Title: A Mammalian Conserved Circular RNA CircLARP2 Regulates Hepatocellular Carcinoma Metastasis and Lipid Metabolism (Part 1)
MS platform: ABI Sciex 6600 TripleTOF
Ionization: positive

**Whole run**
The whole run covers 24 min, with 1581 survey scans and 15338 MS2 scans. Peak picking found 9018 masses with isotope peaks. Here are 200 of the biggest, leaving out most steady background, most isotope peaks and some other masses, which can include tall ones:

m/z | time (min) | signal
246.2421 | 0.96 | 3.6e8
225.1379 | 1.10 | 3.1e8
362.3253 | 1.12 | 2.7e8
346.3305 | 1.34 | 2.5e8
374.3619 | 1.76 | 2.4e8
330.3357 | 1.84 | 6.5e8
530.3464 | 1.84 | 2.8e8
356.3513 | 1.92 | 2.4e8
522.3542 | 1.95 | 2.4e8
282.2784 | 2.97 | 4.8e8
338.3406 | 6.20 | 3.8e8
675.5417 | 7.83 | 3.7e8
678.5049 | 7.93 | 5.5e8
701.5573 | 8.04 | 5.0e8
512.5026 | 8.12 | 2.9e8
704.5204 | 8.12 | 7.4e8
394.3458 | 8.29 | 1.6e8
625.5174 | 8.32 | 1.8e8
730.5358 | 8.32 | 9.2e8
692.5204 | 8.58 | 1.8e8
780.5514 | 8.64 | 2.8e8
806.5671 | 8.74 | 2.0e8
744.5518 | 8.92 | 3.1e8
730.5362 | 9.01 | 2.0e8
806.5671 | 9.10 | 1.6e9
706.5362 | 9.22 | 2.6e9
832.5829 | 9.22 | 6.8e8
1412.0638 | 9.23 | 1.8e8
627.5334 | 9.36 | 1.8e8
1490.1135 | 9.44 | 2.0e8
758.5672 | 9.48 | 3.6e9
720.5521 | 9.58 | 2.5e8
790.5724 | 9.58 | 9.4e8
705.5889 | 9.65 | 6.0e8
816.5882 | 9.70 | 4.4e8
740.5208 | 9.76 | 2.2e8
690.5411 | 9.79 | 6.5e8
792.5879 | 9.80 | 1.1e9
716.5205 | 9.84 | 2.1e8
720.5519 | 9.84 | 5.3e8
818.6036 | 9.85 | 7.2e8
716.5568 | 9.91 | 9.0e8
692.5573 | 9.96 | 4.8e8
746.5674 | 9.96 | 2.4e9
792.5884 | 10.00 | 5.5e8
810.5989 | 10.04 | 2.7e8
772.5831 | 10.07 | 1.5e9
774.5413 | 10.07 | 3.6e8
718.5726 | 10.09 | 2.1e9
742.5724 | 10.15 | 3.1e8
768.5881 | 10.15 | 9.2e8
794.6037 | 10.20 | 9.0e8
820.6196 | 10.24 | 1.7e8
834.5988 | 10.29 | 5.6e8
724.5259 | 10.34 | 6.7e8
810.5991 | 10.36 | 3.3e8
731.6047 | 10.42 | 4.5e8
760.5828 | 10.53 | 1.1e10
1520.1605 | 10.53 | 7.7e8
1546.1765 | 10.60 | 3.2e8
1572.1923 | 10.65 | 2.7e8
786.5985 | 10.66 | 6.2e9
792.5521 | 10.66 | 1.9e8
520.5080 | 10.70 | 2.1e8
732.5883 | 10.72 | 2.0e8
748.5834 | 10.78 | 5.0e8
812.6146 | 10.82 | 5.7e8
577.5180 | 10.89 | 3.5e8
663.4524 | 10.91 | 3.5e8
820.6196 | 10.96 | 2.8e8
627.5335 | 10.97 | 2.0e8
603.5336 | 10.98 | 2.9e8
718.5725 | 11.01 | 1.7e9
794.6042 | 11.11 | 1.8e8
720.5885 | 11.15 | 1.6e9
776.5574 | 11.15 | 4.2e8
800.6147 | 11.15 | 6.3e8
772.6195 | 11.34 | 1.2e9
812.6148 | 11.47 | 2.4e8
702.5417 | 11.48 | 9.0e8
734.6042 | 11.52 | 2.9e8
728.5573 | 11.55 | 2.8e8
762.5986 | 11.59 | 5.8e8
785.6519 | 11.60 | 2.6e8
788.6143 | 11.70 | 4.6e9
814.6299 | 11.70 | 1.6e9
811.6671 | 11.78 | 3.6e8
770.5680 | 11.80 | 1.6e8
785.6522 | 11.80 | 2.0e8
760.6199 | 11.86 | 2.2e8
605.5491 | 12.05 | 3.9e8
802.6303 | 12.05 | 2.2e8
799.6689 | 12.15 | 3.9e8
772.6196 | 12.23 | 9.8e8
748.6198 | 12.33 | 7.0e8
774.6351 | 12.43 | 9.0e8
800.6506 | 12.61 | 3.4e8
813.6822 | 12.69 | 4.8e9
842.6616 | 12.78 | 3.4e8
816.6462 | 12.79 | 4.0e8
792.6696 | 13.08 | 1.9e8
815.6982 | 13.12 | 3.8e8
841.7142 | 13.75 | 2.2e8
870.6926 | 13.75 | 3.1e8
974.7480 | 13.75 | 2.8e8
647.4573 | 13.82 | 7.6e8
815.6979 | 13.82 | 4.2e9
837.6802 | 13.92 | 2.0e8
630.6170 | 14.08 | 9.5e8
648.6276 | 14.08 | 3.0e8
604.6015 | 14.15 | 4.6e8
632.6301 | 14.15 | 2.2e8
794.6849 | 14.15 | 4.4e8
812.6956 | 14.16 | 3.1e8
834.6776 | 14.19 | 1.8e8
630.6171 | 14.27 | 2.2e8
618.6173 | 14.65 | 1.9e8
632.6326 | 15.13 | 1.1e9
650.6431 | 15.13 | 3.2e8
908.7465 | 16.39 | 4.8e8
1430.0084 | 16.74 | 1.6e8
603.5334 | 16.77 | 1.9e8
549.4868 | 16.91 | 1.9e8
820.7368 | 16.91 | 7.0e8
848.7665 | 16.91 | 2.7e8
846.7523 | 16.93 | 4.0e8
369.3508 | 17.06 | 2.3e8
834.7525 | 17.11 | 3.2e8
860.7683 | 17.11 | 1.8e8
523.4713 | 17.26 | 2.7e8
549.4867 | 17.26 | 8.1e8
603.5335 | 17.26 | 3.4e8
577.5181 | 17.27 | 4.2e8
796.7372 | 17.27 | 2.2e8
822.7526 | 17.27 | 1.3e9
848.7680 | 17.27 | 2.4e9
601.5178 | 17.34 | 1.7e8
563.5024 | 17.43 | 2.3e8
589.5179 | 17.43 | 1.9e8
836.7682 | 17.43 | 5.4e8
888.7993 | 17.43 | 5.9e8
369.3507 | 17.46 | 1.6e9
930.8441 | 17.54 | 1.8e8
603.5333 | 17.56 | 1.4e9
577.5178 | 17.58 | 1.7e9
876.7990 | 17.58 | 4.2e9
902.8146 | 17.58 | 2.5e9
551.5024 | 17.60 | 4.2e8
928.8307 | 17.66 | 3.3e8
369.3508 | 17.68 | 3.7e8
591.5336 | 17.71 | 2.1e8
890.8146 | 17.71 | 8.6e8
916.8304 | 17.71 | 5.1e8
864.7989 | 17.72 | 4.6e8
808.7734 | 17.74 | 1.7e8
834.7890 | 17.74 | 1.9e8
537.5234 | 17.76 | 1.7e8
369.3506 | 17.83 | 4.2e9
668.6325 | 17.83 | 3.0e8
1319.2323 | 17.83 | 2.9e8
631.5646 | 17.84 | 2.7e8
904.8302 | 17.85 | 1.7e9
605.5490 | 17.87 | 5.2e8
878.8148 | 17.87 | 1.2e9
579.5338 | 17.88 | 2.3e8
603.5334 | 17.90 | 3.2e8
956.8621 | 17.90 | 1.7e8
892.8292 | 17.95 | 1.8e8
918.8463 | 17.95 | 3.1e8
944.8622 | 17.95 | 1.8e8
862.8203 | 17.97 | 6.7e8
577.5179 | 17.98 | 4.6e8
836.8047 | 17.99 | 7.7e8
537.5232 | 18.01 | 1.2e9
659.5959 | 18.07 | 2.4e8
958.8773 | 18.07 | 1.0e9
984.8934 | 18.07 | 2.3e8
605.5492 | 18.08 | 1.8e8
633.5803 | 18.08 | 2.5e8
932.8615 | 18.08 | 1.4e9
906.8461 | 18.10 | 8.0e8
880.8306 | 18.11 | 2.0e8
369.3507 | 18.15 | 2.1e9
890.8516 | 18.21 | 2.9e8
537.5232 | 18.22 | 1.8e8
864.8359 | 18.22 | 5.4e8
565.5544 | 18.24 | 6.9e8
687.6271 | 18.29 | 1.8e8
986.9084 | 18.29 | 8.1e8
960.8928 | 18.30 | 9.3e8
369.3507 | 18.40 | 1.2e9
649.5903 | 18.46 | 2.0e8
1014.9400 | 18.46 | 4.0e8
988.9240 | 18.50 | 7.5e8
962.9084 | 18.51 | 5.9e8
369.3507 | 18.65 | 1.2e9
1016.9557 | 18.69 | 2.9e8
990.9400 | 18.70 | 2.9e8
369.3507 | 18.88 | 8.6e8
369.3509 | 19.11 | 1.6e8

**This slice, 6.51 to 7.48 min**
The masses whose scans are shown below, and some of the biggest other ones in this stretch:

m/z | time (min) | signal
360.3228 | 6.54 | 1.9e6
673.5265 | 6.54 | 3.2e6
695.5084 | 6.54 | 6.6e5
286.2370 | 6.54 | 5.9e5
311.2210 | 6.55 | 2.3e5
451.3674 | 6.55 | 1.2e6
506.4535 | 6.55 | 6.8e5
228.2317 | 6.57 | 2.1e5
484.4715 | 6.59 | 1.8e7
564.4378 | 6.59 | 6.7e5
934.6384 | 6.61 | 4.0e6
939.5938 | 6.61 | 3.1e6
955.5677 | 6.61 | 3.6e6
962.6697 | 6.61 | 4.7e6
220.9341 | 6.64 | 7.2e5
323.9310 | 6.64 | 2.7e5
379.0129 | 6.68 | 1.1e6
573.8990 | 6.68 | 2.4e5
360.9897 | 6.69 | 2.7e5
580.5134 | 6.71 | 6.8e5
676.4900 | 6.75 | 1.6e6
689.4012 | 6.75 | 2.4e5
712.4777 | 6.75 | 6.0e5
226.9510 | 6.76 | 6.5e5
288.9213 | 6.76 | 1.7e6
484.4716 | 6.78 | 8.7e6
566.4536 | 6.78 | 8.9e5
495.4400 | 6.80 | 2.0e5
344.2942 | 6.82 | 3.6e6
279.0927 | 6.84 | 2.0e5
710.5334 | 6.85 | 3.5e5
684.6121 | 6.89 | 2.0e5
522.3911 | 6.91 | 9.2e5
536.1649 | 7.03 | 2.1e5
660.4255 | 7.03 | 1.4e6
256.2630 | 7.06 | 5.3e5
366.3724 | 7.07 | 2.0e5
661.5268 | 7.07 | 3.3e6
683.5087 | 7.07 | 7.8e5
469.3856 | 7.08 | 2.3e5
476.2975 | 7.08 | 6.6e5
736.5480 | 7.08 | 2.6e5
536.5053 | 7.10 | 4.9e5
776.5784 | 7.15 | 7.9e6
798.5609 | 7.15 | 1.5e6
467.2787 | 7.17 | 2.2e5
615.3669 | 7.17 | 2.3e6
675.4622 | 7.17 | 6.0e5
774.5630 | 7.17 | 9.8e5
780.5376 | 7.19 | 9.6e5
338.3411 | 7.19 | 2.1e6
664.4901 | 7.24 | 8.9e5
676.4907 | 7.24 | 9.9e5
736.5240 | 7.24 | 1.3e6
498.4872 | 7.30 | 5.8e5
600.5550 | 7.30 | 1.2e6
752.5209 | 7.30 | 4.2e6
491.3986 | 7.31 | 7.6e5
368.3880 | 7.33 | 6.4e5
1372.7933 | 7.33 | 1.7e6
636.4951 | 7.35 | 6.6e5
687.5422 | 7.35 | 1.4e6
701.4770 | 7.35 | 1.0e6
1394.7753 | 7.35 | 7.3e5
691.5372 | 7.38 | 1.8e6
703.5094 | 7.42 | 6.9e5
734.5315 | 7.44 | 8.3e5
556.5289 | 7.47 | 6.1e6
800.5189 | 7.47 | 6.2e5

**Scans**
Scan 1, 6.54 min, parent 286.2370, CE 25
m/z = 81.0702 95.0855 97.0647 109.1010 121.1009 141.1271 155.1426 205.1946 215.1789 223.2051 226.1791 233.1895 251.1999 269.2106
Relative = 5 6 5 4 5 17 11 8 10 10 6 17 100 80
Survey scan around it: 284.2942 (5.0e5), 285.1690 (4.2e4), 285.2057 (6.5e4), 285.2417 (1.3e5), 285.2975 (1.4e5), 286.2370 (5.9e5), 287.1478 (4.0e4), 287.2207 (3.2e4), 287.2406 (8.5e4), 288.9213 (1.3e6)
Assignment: C16H32NO3+; most likely C16H28O3 as [M+NH4]+. No structure assigned. Estimated probability 0.85.
Assigned peaks:
- m/z 81.0702 C6H9+
- m/z 95.0855 C7H11+
- m/z 97.0647 C6H9O+
- m/z 109.1010 C8H13+
- m/z 121.1009 C9H13+
- m/z 141.1271 C9H17O+
- m/z 155.1426 C10H19O+
- m/z 205.1946 C15H25+
- m/z 215.1789 C16H23+
- m/z 223.2051 C15H27O+ (CH5NO2 lost)
- m/z 233.1895 C16H25O+ (2 H2O + NH3 lost)
- m/z 251.1999 C16H27O2+ (H2O + NH3 lost)
- m/z 269.2106 C16H29O3+ (NH3 lost)

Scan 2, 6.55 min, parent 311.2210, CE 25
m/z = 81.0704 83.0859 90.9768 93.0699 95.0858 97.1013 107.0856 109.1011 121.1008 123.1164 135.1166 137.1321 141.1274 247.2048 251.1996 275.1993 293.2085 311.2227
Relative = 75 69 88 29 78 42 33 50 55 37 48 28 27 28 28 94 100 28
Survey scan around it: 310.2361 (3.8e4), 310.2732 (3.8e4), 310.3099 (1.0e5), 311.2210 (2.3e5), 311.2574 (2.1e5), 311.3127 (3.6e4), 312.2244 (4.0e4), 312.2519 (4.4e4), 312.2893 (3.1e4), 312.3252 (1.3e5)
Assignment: Ion formula probably C18H31O4+. Estimated probability 0.86. The spectrum may be mixed.
Assigned peaks:
- m/z 81.0704 C6H9+
- m/z 83.0859 C6H11+
- m/z 93.0699 C7H9+
- m/z 95.0858 C7H11+
- m/z 97.1013 C7H13+
- m/z 107.0856 C8H11+
- m/z 109.1011 C8H13+
- m/z 121.1008 C9H13+
- m/z 123.1164 C9H15+
- m/z 135.1166 C10H15+
- m/z 137.1321 C10H17+
- m/z 141.1274 C9H17O+
- m/z 311.2227 C18H31O4+ precursor

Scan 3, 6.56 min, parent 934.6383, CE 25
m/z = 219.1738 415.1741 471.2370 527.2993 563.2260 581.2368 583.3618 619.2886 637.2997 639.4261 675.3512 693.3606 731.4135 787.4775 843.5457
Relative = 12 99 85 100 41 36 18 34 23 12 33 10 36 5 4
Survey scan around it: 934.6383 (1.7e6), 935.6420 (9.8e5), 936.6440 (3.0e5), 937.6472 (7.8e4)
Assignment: [M+NH4]+ of C56H84O10; best candidate, uncertain: CC(C)(C)c1cc(CCC(=O)OCC(CO)(COC(=O)CCc2cc(C(C)(C)C)c(O)c(C(C)(C)C)c2)COC(=O)CCc2cc(C(C)(C)C)c(O)c(C(C)(C)C)c2)cc(C(C)(C)C)c1O. Estimated probability 0.70.
Candidates for C56H84O10 [M+NH4]+, with the chance of each:
- 0.70 CC(C)(C)c1cc(CCC(=O)OCC(CO)(COC(=O)CCc2cc(C(C)(C)C)c(O)c(C(C)(C)C)c2)COC(=O)CCc2cc(C(C)(C)C)c(O)c(C(C)(C)C)c2)cc(C(C)(C)C)c1O
- 0.30 something else
Assigned peaks:
- m/z 219.1738 C15H23O+
- m/z 471.2370 C27H35O7+
- m/z 527.2993 C31H43O7+
- m/z 581.2368 C32H37O10+
- m/z 583.3618 C35H51O7+
- m/z 637.2997 C36H45O10+
- m/z 639.4261 C39H59O7+

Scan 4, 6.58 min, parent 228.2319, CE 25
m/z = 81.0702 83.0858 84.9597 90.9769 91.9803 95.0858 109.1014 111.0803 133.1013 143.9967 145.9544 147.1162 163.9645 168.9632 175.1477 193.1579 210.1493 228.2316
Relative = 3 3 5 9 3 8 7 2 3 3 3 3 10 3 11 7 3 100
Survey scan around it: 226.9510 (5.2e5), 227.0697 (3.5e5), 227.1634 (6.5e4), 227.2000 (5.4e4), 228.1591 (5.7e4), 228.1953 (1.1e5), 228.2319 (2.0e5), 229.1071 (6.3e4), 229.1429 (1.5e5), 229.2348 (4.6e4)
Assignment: Ion formula probably C14H30NO+. May be an in-source fragment.

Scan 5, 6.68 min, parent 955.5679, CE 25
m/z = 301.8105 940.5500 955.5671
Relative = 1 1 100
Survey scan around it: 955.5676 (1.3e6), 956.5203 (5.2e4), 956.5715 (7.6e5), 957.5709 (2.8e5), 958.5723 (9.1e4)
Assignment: Appears at about the same time as scan 3, and the two masses fit one molecule, C56H84O10, as [M+NH4]+ there and [M+K]+ here. That would make the ion C56H84KO10+.

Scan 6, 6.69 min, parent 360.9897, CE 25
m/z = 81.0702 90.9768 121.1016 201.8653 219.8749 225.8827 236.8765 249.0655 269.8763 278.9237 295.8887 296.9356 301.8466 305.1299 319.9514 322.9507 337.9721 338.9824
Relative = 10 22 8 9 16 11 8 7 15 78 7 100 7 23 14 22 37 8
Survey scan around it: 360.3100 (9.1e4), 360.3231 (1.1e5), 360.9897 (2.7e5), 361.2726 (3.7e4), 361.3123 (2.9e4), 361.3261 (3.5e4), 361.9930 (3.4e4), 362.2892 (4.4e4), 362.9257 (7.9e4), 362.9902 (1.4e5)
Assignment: Reads as inorganic or metal-containing ion. Estimated probability 0.80.

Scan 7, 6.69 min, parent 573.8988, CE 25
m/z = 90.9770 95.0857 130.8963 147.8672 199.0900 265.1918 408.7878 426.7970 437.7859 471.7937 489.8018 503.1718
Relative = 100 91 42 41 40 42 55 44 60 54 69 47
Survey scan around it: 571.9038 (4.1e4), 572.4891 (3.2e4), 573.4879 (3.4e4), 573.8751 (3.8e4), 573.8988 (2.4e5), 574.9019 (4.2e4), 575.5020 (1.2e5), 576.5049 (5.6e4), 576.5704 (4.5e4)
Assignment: Reads as inorganic or metal-containing ion. Estimated probability 0.65.

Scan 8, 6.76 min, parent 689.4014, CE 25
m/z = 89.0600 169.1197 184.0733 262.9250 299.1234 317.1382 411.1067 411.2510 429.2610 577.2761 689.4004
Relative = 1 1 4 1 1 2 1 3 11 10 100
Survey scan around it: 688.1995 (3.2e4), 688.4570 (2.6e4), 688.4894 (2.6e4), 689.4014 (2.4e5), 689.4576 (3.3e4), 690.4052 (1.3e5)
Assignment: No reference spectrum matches. Ranked ion formulas (unconfirmed): C40H58NaO8+ 0.35. By mass alone: 89.0600 C4H9O2+.

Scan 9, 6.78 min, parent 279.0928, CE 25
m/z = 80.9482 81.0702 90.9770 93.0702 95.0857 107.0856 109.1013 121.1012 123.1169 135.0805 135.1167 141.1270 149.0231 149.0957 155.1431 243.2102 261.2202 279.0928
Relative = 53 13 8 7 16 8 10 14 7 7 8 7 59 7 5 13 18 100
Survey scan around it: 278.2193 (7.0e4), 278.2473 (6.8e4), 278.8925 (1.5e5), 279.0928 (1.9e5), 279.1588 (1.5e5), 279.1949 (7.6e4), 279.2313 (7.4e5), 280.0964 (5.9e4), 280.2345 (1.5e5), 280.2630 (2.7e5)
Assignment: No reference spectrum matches. Formula: undetermined. The spectrum may be mixed.

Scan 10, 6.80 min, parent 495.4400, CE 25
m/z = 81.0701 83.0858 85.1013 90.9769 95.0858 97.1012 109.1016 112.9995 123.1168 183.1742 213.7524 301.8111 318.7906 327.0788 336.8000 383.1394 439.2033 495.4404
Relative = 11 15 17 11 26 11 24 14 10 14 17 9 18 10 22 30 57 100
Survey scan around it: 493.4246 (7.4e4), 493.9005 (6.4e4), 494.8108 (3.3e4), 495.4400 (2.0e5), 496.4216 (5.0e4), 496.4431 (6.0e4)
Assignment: Ion formula probably C31H59O4+. This spectrum alone may not be enough to confirm it.

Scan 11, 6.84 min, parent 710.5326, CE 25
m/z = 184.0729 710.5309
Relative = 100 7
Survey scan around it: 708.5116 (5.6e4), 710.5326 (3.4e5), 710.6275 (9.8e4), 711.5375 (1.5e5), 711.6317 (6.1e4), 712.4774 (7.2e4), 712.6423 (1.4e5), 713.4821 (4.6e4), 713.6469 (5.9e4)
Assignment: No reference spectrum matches. Ranked ion formulas (unconfirmed): C37H77NO9P+ 0.34; C44H72NO6+ 0.32.

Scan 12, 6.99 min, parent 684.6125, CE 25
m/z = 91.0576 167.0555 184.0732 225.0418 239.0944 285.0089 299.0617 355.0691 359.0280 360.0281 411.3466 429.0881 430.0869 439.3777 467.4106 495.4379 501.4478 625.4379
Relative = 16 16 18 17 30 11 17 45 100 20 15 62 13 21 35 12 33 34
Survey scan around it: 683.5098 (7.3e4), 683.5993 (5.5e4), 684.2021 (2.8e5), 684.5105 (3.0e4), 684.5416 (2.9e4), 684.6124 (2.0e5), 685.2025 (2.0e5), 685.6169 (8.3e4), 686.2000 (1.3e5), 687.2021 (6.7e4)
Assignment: Reads as siloxane background ion. Estimated probability 0.95. The spectrum may be mixed.

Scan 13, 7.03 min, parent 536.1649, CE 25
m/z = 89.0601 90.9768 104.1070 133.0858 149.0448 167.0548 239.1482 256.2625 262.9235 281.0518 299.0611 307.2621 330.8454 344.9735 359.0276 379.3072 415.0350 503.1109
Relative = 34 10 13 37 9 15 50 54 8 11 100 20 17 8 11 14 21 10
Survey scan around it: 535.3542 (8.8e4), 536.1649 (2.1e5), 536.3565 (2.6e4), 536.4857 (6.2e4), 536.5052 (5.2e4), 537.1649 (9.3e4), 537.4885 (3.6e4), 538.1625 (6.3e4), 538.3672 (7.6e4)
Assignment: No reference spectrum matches. Formula: undetermined. By mass alone: 149.0448 C5H9O5+, 133.0858 C6H13O3+, 104.1070 C5H14NO+, 89.0601 C4H9O2+. Commonly read as 133.0858 (polyethylene glycol unit), 89.0601 (polyethylene glycol unit), though other structures fit.

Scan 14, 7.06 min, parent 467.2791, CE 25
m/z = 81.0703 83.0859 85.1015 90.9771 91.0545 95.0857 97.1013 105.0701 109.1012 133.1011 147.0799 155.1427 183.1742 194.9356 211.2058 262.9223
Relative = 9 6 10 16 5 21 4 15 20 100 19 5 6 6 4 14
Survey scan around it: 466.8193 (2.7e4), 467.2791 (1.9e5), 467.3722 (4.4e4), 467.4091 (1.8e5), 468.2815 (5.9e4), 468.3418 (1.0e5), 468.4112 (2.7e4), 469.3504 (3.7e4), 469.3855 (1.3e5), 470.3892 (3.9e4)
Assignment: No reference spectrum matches. Ranked ion formulas (unconfirmed): C29H39O5+ 0.33; C30H35N4O+ 0.19. By mass alone: 133.1011 C10H13+, 109.1012 C8H13+, 105.0701 C8H9+, 95.0857 C7H11+, 91.0545 C7H7+, 85.1015 C6H13+, 83.0859 C6H11+, 81.0703 C6H9+. The spectrum may be mixed.

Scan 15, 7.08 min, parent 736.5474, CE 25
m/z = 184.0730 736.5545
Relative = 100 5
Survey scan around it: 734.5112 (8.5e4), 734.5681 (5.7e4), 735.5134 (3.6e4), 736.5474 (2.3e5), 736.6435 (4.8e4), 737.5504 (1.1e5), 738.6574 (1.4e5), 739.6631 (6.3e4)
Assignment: A weak lead: PC 31:0;O, C39H78NO9P, [M+H]+. Estimated probability 0.65.
Assigned peaks:
- m/z 184.0730 C5H15NO4P+
- m/z 736.5545 C39H79NO9P+ precursor

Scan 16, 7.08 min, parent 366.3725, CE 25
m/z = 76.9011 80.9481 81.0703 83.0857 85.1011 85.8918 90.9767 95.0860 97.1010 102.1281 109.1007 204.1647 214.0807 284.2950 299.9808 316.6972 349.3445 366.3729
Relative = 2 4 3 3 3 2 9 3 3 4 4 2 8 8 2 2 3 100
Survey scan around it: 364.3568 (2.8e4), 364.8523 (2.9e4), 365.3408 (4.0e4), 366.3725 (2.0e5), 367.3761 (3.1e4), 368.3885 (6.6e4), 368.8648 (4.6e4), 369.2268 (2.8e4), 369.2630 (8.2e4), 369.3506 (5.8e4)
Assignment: Ion formula probably C24H48NO+. This scan alone may not settle the call.

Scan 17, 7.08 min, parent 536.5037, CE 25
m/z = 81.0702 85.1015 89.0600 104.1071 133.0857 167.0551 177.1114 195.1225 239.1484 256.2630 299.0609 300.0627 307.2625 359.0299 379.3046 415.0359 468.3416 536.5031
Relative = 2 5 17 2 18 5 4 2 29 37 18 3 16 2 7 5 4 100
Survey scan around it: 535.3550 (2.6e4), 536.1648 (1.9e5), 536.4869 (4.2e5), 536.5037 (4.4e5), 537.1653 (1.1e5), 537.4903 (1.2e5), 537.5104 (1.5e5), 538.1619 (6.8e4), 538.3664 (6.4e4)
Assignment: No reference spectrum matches. Formula: undetermined. By mass alone: 133.0857 C6H13O3+, 104.1071 C5H14NO+, 89.0600 C4H9O2+, 85.1015 C6H13+, 81.0702 C6H9+. Commonly read as 133.0857 (polyethylene glycol unit), 89.0600 (polyethylene glycol unit), though other structures fit. The spectrum may be mixed.

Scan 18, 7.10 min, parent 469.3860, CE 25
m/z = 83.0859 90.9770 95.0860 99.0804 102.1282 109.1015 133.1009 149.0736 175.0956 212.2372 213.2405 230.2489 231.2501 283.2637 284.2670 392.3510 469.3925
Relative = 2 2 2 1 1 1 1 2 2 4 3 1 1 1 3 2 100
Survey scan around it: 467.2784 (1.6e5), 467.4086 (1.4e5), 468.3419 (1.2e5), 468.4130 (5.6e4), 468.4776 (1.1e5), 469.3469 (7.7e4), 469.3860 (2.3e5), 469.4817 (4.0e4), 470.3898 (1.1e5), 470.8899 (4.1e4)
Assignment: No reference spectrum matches. Formula: undetermined. By mass alone: 133.1009 C10H13+, 109.1015 C8H13+, 102.1282 C6H16N+, 99.0804 C6H11O+, 95.0860 C7H11+, 83.0859 C6H11+.

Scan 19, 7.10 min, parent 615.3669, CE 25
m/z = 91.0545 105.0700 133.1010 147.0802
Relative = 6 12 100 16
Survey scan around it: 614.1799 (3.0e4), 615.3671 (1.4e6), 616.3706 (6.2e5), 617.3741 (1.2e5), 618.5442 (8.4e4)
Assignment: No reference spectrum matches. Ranked ion formulas (unconfirmed): C39H51O6+ 0.83. Top candidate: [M+H]+ of C39H50O6. Under C39H51O6+: fragment formulas: 147.0802 C10H11O+, 133.1010 C10H13+, 105.0700 C8H9+, 91.0545 C7H7+.

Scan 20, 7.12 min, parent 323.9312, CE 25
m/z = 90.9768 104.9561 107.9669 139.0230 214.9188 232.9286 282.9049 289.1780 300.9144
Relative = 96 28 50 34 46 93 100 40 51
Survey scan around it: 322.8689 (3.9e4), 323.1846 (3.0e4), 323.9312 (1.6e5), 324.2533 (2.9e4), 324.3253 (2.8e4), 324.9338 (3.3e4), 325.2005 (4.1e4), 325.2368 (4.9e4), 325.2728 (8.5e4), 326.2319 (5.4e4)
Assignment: Reads as inorganic or metal-containing ion. Estimated probability 0.80.

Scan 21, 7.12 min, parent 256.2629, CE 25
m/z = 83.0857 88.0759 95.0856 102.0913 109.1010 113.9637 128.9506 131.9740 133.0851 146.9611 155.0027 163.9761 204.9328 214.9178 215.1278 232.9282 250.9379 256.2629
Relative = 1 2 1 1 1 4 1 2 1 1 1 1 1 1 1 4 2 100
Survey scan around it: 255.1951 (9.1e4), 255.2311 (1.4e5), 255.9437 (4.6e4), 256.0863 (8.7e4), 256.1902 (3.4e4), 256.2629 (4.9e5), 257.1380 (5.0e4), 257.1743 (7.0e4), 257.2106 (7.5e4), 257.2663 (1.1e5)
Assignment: Ion formula probably C16H34NO+. This spectrum alone may not be enough to confirm it.

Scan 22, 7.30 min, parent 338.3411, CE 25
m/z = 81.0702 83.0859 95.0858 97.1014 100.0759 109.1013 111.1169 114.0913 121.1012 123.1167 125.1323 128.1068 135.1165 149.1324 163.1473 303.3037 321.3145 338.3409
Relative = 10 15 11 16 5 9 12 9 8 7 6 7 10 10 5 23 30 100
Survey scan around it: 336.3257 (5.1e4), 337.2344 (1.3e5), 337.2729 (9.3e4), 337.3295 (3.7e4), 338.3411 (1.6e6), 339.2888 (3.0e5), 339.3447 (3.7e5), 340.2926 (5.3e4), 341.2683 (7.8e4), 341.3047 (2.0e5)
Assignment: C22H44NO+; most likely C22H43NO as [M+H]+. No structure assigned. Estimated probability 0.98. Class: Fatty Acyls.
Assigned peaks:
- m/z 81.0702 C6H9+
- m/z 83.0859 C6H11+
- m/z 95.0858 C7H11+
- m/z 97.1014 C7H13+
- m/z 100.0759 C5H10NO+
- m/z 109.1013 C8H13+
- m/z 111.1169 C8H15+
- m/z 114.0913 C6H12NO+
- m/z 121.1012 C9H13+
- m/z 123.1167 C9H15+
- m/z 125.1323 C9H17+
- m/z 128.1068 C7H14NO+
- m/z 135.1165 C10H15+
- m/z 149.1324 C11H17+
- m/z 163.1473 C12H19+
- m/z 321.3145 C22H41O+ (NH3 lost)
- m/z 338.3409 C22H44NO+ precursor

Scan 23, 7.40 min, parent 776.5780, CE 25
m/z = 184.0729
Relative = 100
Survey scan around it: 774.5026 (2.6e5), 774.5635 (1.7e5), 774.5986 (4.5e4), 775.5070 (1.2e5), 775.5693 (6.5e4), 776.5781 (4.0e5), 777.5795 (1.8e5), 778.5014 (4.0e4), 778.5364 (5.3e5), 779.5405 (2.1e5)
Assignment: Likely the lipid PC 34:1;O (C42H82NO9P, [M+H]+). Estimated probability 0.74.
Assigned peaks:
- m/z 184.0729 C5H15NO4P+

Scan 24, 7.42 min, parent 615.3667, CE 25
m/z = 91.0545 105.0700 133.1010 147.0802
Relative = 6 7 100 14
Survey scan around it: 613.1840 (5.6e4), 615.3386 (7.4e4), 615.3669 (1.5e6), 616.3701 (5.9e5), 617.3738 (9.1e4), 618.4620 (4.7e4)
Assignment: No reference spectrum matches. Ranked ion formulas (unconfirmed): C39H51O6+ 0.84. Top candidate: [M+H]+ of C39H50O6. Under C39H51O6+: assigned product ions: 147.0802 C10H11O+, 133.1010 C10H13+, 105.0700 C8H9+, 91.0545 C7H7+.

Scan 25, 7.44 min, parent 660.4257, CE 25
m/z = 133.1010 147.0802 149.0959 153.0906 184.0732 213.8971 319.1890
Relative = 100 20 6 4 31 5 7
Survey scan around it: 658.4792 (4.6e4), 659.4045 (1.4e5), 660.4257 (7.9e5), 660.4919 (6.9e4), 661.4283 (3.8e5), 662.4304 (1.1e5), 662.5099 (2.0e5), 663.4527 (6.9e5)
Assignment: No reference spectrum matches. Formula: undetermined. By mass alone: 149.0959 C10H13O+, 147.0802 C10H11O+, 133.1010 C10H13+.

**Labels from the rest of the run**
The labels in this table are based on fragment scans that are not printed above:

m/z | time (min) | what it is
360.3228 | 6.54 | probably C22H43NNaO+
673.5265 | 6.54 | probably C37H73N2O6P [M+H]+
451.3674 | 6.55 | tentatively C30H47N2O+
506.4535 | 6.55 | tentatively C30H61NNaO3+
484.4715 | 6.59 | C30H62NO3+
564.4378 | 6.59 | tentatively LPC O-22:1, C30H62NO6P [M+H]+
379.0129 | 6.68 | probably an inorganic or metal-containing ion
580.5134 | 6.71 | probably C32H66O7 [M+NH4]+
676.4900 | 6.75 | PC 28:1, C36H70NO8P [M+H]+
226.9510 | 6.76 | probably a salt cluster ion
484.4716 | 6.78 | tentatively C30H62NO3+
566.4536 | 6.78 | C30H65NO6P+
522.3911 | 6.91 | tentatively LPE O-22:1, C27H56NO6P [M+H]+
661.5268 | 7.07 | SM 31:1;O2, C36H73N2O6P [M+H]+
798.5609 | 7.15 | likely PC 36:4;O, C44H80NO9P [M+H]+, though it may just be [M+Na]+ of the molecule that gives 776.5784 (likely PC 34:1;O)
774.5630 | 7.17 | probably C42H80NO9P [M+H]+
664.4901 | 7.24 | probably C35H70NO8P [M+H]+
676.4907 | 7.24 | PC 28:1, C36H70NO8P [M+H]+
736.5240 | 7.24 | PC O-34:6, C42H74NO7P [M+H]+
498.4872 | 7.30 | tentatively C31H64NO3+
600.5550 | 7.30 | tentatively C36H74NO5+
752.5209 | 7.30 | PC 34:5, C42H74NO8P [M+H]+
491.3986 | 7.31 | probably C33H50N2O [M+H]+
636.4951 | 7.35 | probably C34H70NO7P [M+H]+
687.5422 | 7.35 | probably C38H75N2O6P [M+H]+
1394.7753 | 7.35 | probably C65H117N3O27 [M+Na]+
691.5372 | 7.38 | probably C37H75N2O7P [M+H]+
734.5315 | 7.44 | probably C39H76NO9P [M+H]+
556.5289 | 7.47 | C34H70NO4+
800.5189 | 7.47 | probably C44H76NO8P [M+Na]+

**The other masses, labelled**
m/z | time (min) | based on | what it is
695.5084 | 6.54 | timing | probably [M+Na]+ of the molecule that gives 673.5265 (C37H73N2O6P)
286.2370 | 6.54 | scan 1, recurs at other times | probably C16H28O3 [M+NH4]+ (perhaps background, or a peak's tail)
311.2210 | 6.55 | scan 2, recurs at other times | tentatively C18H31O4+ (the spectrum may be mixed) (perhaps background, or a peak's tail)
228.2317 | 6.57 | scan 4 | tentatively C14H30NO+
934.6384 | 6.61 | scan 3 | tentatively CC(C)(C)c1cc(CCC(=O)OCC(CO)(COC(=O)CCc2cc(C(C)(C)C)c(O)c(C(C)(C)C)c2)COC(=O)CCc2cc(C(C)(C)C)c(O)c(C(C)(C)C)c2)cc(C(C)(C)C)c1O, C56H84O10 [M+NH4]+, usually a lab contaminant
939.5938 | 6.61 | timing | probably [M+Na]+ of the molecule that gives 934.6384 (C56H84O10), usually a lab contaminant
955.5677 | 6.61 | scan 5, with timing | probably [M+K]+ of the molecule that gives 934.6384 (C56H84O10), usually a lab contaminant
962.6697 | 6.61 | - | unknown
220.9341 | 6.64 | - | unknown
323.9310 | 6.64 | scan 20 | probably an inorganic or metal-containing ion
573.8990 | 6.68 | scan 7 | probably an inorganic or metal-containing ion
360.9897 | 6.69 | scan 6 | probably an inorganic or metal-containing ion
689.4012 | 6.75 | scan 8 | unknown
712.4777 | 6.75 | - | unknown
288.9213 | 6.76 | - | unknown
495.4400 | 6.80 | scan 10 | tentatively C31H59O4+
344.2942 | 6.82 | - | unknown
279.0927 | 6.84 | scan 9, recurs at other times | unknown (perhaps background, or a peak's tail)
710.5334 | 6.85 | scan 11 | unknown
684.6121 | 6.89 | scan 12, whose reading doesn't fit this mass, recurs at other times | unknown (perhaps background, or a peak's tail)
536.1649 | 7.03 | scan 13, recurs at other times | unknown (perhaps background, or a peak's tail)
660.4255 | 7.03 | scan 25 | unknown
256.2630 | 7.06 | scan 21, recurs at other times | tentatively C16H34NO+ (perhaps background, or a peak's tail)
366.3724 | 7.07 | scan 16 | tentatively C24H48NO+
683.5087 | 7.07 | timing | probably [M+Na]+ of the molecule that gives 661.5268 (SM 31:1;O2)
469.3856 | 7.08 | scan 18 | unknown
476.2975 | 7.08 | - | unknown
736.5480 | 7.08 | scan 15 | tentatively PC 31:0;O, C39H78NO9P [M+H]+
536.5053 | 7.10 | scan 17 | unknown
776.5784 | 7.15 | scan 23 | likely PC 34:1;O, C42H82NO9P [M+H]+
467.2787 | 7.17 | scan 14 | unknown
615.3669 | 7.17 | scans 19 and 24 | unknown
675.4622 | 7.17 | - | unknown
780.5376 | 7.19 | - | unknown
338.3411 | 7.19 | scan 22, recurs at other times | probably C22H43NO [M+H]+ (perhaps background, or a peak's tail)
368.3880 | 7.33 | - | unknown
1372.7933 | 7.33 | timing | probably [M+H]+ of the molecule that gives 1394.7753 (C65H117N3O27)
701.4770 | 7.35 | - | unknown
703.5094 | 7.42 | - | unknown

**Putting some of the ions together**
- At 6.54 min, 2 masses probably come from one molecule, C37H73N2O6P: 673.5265 [M+H]+ and 695.5084 [M+Na]+.
- At 6.61 min, 3 masses probably come from one molecule, tentatively CC(C)(C)c1cc(CCC(=O)OCC(CO)(COC(=O)CCc2cc(C(C)(C)C)c(O)c(C(C)(C)C)c2)COC(=O)CCc2cc(C(C)(C)C)c(O)c(C(C)(C)C)c2)cc(C(C)(C)C)c1O (C56H84O10), usually a lab contaminant: 934.6384 [M+NH4]+, 939.5938 [M+Na]+ and 955.5677 [M+K]+.
- At 7.07 min, 2 masses probably come from one molecule, SM 31:1;O2 (C36H73N2O6P): 661.5268 [M+H]+ and 683.5087 [M+Na]+.
- At 7.35 min, 2 masses probably come from one molecule, C65H117N3O27: 1394.7753 [M+Na]+ and 1372.7933 [M+H]+.